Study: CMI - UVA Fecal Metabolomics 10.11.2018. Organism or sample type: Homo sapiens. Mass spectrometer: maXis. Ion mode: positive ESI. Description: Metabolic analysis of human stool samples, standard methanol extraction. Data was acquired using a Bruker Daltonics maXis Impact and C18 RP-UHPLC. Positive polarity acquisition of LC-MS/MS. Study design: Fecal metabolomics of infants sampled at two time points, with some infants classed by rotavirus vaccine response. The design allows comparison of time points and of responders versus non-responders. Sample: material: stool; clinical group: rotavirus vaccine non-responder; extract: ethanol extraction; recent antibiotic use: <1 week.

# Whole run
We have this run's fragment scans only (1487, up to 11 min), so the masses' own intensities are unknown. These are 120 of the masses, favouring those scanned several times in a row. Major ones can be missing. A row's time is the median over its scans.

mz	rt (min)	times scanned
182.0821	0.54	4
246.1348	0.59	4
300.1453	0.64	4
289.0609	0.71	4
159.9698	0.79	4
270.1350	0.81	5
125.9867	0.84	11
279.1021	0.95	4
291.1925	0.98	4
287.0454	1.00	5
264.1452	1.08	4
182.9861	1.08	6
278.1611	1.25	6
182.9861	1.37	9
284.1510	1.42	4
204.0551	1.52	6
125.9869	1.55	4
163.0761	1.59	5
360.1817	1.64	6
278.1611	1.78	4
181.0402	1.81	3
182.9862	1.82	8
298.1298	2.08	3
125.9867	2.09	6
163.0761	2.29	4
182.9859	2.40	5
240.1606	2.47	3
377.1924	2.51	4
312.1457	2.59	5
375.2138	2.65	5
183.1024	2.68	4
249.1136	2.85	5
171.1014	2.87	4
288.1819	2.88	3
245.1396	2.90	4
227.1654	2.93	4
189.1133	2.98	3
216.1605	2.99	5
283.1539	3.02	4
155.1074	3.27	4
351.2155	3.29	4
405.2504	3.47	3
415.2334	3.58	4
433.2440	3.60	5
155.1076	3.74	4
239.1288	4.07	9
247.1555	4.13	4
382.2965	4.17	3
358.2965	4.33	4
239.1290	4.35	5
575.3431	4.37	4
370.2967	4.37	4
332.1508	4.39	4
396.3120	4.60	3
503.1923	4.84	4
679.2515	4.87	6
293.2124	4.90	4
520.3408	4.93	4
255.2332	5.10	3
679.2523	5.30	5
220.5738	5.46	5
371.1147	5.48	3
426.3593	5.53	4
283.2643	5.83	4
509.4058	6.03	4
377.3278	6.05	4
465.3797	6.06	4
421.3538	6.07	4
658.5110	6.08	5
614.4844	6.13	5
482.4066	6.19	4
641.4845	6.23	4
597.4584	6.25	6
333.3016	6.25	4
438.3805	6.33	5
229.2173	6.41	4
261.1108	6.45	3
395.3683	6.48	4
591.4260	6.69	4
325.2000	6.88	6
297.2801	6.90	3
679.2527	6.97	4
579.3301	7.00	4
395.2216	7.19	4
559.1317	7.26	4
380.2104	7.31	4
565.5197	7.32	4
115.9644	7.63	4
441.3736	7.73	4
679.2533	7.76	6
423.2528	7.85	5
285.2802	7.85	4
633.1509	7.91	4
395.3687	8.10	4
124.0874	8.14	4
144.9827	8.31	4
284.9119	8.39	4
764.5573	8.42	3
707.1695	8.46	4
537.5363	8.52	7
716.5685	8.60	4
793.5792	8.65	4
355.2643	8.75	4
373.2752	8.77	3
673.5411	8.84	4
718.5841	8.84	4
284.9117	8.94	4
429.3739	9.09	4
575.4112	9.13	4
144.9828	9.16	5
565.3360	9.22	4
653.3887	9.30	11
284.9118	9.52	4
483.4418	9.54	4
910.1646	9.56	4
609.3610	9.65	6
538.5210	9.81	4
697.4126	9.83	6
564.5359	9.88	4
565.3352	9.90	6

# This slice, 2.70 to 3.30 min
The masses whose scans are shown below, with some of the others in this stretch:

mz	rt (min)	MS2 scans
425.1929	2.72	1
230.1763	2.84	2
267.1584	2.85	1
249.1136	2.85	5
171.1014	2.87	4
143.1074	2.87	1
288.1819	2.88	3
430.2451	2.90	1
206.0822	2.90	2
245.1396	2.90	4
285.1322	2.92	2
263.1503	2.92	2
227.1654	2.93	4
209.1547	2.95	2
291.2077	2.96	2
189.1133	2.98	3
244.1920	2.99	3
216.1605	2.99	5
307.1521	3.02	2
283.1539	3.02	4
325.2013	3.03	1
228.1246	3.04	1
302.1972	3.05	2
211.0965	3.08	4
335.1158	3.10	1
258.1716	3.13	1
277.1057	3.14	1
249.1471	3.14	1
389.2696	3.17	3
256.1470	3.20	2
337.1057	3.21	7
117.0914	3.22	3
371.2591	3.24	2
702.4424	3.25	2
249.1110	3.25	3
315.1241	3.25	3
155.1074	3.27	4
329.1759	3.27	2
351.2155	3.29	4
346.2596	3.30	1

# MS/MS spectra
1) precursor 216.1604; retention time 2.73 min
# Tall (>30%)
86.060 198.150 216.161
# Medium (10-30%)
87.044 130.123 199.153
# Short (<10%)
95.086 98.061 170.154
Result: C11H22NO3+; most likely C11H21NO3 as [M+H]+. No structure assigned.
Peak assignments: 86.060: C4H8NO+; 87.044: C4H7O2+; 95.086: C7H11+; 98.061: C5H8NO+; 130.123: C7H16NO+ loss of C4H6O2; 170.154: C10H20NO+ loss of CH2O2; 198.150: C11H20NO2+ loss of H2O; 216.161: precursor

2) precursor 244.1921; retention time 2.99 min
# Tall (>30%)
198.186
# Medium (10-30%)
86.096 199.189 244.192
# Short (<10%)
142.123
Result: C13H26NO3+; most likely C13H25NO3 as [M+H]+. No structure assigned. This scan alone may not settle the call.
Peak assignments: 142.123: C8H16NO+; 198.186: C12H24NO+ loss of CH2O2; 244.192: precursor

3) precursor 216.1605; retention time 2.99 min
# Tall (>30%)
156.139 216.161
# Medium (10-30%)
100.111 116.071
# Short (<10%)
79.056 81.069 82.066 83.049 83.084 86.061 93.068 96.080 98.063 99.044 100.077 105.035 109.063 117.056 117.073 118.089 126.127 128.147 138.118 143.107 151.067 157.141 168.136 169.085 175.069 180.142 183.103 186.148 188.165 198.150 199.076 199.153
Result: C11H22NO3+; most likely C11H21NO3 as [M+H]+. No structure assigned.
Peak assignments: 81.069: C6H9+; 82.066: C5H8N+; 83.049: C5H7O+; 86.061: C4H8NO+; 96.080: C6H10N+; 99.044: C5H7O2+; 100.077: C5H10NO+; 116.071: C5H10NO2+; 117.056: C5H9O3+ loss of C6H13N; 126.127: C8H16N+ loss of C3H6O3; 143.107: C8H15O2+ loss of C3H7NO; 156.139: C9H18NO+ loss of C2H4O2; 188.165: C10H22NO2+ loss of CO; 198.150: C11H20NO2+ loss of H2O; 216.161: precursor

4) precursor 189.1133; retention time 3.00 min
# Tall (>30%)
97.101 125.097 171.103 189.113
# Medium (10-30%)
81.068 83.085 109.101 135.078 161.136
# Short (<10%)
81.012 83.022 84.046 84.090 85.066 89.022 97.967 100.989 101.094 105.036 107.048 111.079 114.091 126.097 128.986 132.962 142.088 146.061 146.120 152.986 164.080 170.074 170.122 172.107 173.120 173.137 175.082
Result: C9H17O4+; most likely C9H16O4 as [M+H]+. No structure assigned. Likely class: Fatty Acyls.
Peak assignments: 83.085: C6H11+; 85.066: C5H9O+; 97.101: C7H13+ loss of C2H4O4; 109.101: C8H13+ loss of CH4O4; 125.097: C8H13O+ loss of CH2O2 + H2O; 171.103: C9H15O3+ loss of H2O; 189.113: precursor
Possible structures for C9H16O4 [M+H]+ (probability): Azelaic acid, O=C(O)CCCCCCCC(=O)O, p=0.10; none of these, p=0.90

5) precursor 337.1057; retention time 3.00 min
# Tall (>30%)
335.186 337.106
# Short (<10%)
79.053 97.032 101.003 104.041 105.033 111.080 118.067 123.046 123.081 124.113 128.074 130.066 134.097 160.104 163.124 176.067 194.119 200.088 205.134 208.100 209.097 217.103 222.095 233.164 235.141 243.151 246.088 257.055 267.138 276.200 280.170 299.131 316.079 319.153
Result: Ion formula C18H18NaO5+; adduct and structure open. This ion alone may not settle the call.

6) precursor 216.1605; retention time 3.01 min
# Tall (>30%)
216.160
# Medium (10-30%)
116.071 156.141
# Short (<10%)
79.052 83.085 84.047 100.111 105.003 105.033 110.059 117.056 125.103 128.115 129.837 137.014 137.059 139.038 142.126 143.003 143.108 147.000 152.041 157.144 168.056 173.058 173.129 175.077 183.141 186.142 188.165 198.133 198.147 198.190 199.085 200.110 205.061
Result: C11H22NO3+; most likely C11H21NO3 as [M+H]+. No structure assigned.

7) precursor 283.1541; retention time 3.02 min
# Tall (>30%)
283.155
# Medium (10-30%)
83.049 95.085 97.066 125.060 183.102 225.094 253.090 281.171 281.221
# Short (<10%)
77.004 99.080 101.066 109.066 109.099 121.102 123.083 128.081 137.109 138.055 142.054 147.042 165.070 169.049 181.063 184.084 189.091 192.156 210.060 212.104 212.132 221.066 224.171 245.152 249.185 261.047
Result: Tentative composition C15H23O5+. This scan alone may not settle the call.

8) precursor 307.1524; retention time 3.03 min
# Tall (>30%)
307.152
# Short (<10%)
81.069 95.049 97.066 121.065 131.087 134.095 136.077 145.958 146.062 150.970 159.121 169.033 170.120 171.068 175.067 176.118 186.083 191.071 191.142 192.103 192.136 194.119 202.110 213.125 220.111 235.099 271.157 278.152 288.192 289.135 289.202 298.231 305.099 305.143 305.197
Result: Tentative composition C15H24NaO5+. This scan alone may not settle the call.

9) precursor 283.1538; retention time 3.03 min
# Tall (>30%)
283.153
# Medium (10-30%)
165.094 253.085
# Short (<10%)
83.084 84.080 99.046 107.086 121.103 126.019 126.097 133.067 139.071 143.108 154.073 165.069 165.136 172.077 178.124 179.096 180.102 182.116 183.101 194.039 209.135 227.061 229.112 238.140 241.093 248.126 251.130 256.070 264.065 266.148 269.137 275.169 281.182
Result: Small ions: 107.086 C8H11+. No confident formula. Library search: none.

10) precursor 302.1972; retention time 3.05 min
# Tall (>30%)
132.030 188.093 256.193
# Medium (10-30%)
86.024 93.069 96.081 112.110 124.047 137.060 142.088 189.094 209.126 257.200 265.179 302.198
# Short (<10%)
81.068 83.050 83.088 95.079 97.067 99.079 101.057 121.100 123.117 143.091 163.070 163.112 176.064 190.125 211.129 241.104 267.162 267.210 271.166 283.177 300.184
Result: C15H28NO5+; most likely C15H27NO5 as [M+H]+. No structure assigned.
Peak assignments: 83.050: C5H7O+; 86.024: C3H4NO2+; 96.081: C6H10N+; 123.117: C9H15+; 132.030: C4H6NO4+; 137.060: C8H9O2+; 163.112: C11H15O+; 188.093: C8H14NO4+; 256.193: C14H26NO3+ loss of CH2O2; 302.198: precursor

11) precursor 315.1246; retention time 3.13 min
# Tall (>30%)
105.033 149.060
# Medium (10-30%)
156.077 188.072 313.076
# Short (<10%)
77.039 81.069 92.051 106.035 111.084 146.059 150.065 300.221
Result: Tentatively Diethylene glycol dibenzoate, O=C(OCCOCCOC(=O)c1ccccc1)c1ccccc1 (C18H18O5, [M+H]+).
Peak assignments: 77.039: C6H5+; 105.033: C7H5O+; 149.060: C9H9O2+
Possible structures for C18H18O5 [M+H]+ (probability): Diethylene glycol dibenzoate, O=C(OCCOCCOC(=O)c1ccccc1)c1ccccc1, p=0.52; none of these, p=0.48

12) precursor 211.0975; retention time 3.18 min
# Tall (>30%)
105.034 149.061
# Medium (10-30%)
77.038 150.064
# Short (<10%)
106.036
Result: C11H15O4+; most likely C11H14O4 as [M+H]+. No structure assigned. This scan alone may not settle the call.
Peak assignments: 77.038: C6H5+; 105.034: C7H5O+; 149.061: C9H9O2+ loss of C2H6O2
Possible structures for C11H14O4 [M+H]+ (probability): 2-(2-Hydroxyethoxy)ethyl benzoate, O=C(OCCOCCO)c1ccccc1, p=0.35; 2-(methoxymethoxy)ethyl benzoate, COCOCCOC(=O)c1ccccc1, p=0.18; none of these, p=0.47

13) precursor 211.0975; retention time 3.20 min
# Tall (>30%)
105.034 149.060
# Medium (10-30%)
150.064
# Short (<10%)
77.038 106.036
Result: Likely 2-(2-Hydroxyethoxy)ethyl benzoate, O=C(OCCOCCO)c1ccccc1 (C11H14O4, [M+H]+). Likely class: Benzene and substituted derivatives.
Peak assignments: 77.038: C6H5+ phenyl; 105.034: C7H5O+ benzoyl; 149.060: C9H9O2+ (piece *CCOC(=O)c1ccccc1)
Possible structures for C11H14O4 [M+H]+ (probability): 2-(2-Hydroxyethoxy)ethyl benzoate, O=C(OCCOCCO)c1ccccc1, p=0.74; none of these, p=0.26

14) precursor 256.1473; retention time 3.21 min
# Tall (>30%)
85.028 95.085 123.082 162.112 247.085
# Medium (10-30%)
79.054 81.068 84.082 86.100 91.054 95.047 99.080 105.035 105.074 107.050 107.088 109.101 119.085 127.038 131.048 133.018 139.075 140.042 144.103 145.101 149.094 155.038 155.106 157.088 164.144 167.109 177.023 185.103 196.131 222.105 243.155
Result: Small ions: 164.144 C11H18N+, 119.085 C9H11+, 107.050 C7H7O+, 95.085 C7H11+, 91.054 C7H7+, 79.054 C6H7+. Often a marker: 91.054 (benzyl or tropylium); isomers are possible. No confident formula. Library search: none.

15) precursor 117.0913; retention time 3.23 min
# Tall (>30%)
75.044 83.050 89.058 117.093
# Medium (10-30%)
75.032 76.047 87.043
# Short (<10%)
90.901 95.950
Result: Ion formula C6H13O2+; adduct and structure open. This scan alone may not settle the call.

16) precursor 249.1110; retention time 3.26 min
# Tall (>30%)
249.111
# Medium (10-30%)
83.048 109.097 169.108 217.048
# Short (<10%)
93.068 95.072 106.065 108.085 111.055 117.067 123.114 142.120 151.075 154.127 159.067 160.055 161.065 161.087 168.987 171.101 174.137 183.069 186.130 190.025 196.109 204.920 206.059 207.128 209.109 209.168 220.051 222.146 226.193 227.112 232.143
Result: Tentative composition C12H18NaO4+. This scan alone may not settle the call.

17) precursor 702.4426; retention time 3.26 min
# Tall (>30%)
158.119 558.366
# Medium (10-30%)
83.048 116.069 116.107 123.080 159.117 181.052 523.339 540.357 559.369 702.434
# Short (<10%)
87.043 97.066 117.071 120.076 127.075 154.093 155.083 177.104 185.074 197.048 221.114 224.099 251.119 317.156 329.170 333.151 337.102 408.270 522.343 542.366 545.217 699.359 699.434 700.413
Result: Tentative composition C36H64NO12+.
Peak assignments: 97.066: C6H9O+; 116.107: C6H14NO+; 117.071: C9H9+; 127.075: C7H11O2+; 158.119: C8H16NO2+; 159.117: C12H15+; 181.052: C12H7NO+•; 333.151: C22H21O3+; 522.343: C29H48NO7+; 540.357: C29H50NO8+; 558.366: C29H52NO9+

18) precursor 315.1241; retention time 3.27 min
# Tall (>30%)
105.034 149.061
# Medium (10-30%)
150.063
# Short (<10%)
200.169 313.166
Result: C18H19O5+; most likely C18H18O5 as [M+H]+. No structure assigned. This scan alone may not settle the call.
Peak assignments: 105.034: C7H5O+; 149.061: C9H9O2+
Possible structures for C18H18O5 [M+H]+ (probability): Diethylene glycol dibenzoate, O=C(OCCOCCOC(=O)c1ccccc1)c1ccccc1, p=0.39; none of these, p=0.61

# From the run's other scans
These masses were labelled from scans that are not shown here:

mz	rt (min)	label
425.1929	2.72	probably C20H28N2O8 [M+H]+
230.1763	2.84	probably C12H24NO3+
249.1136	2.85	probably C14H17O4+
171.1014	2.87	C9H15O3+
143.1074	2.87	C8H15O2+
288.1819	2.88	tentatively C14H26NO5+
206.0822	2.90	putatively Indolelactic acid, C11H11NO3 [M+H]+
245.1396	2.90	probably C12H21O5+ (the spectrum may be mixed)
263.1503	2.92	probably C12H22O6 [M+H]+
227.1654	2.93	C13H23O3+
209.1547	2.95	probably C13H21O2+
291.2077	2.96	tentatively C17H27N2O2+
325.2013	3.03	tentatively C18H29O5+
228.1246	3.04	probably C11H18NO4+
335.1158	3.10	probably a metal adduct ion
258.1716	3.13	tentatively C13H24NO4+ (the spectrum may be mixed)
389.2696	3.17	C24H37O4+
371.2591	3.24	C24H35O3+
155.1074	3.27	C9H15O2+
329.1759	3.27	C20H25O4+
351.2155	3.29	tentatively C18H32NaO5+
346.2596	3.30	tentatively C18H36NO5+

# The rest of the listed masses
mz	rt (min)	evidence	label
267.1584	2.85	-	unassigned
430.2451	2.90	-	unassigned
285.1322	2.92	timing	probably [M+Na]+ of the molecule that gives 263.1503 (C12H22O6)
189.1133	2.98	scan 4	probably C9H16O4 [M+H]+
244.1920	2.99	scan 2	probably C13H25NO3 [M+H]+
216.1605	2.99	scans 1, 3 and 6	probably C11H21NO3 [M+H]+
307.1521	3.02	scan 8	tentatively C15H24NaO5+
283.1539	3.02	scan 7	tentatively C15H23O5+
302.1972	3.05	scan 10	probably C15H27NO5 [M+H]+
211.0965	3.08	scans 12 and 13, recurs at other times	likely 2-(2-Hydroxyethoxy)ethyl benzoate, C11H14O4 [M+H]+, usually a lab contaminant (perhaps background, or a peak's tail)
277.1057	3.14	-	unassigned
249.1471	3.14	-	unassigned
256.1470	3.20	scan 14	unassigned
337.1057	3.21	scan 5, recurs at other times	probably C18H18NaO5+ (perhaps background, or a peak's tail)
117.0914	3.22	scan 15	probably C6H13O2+
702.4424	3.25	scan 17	tentatively C36H64NO12+
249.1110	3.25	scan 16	tentatively C12H18NaO4+
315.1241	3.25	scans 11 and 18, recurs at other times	tentatively Diethylene glycol dibenzoate, C18H18O5 [M+H]+, usually a lab contaminant (perhaps background, or a peak's tail)

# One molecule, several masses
- At 2.92 min, 2 masses probably come from one molecule, C12H22O6: 263.1503 [M+H]+ and 285.1322 [M+Na]+.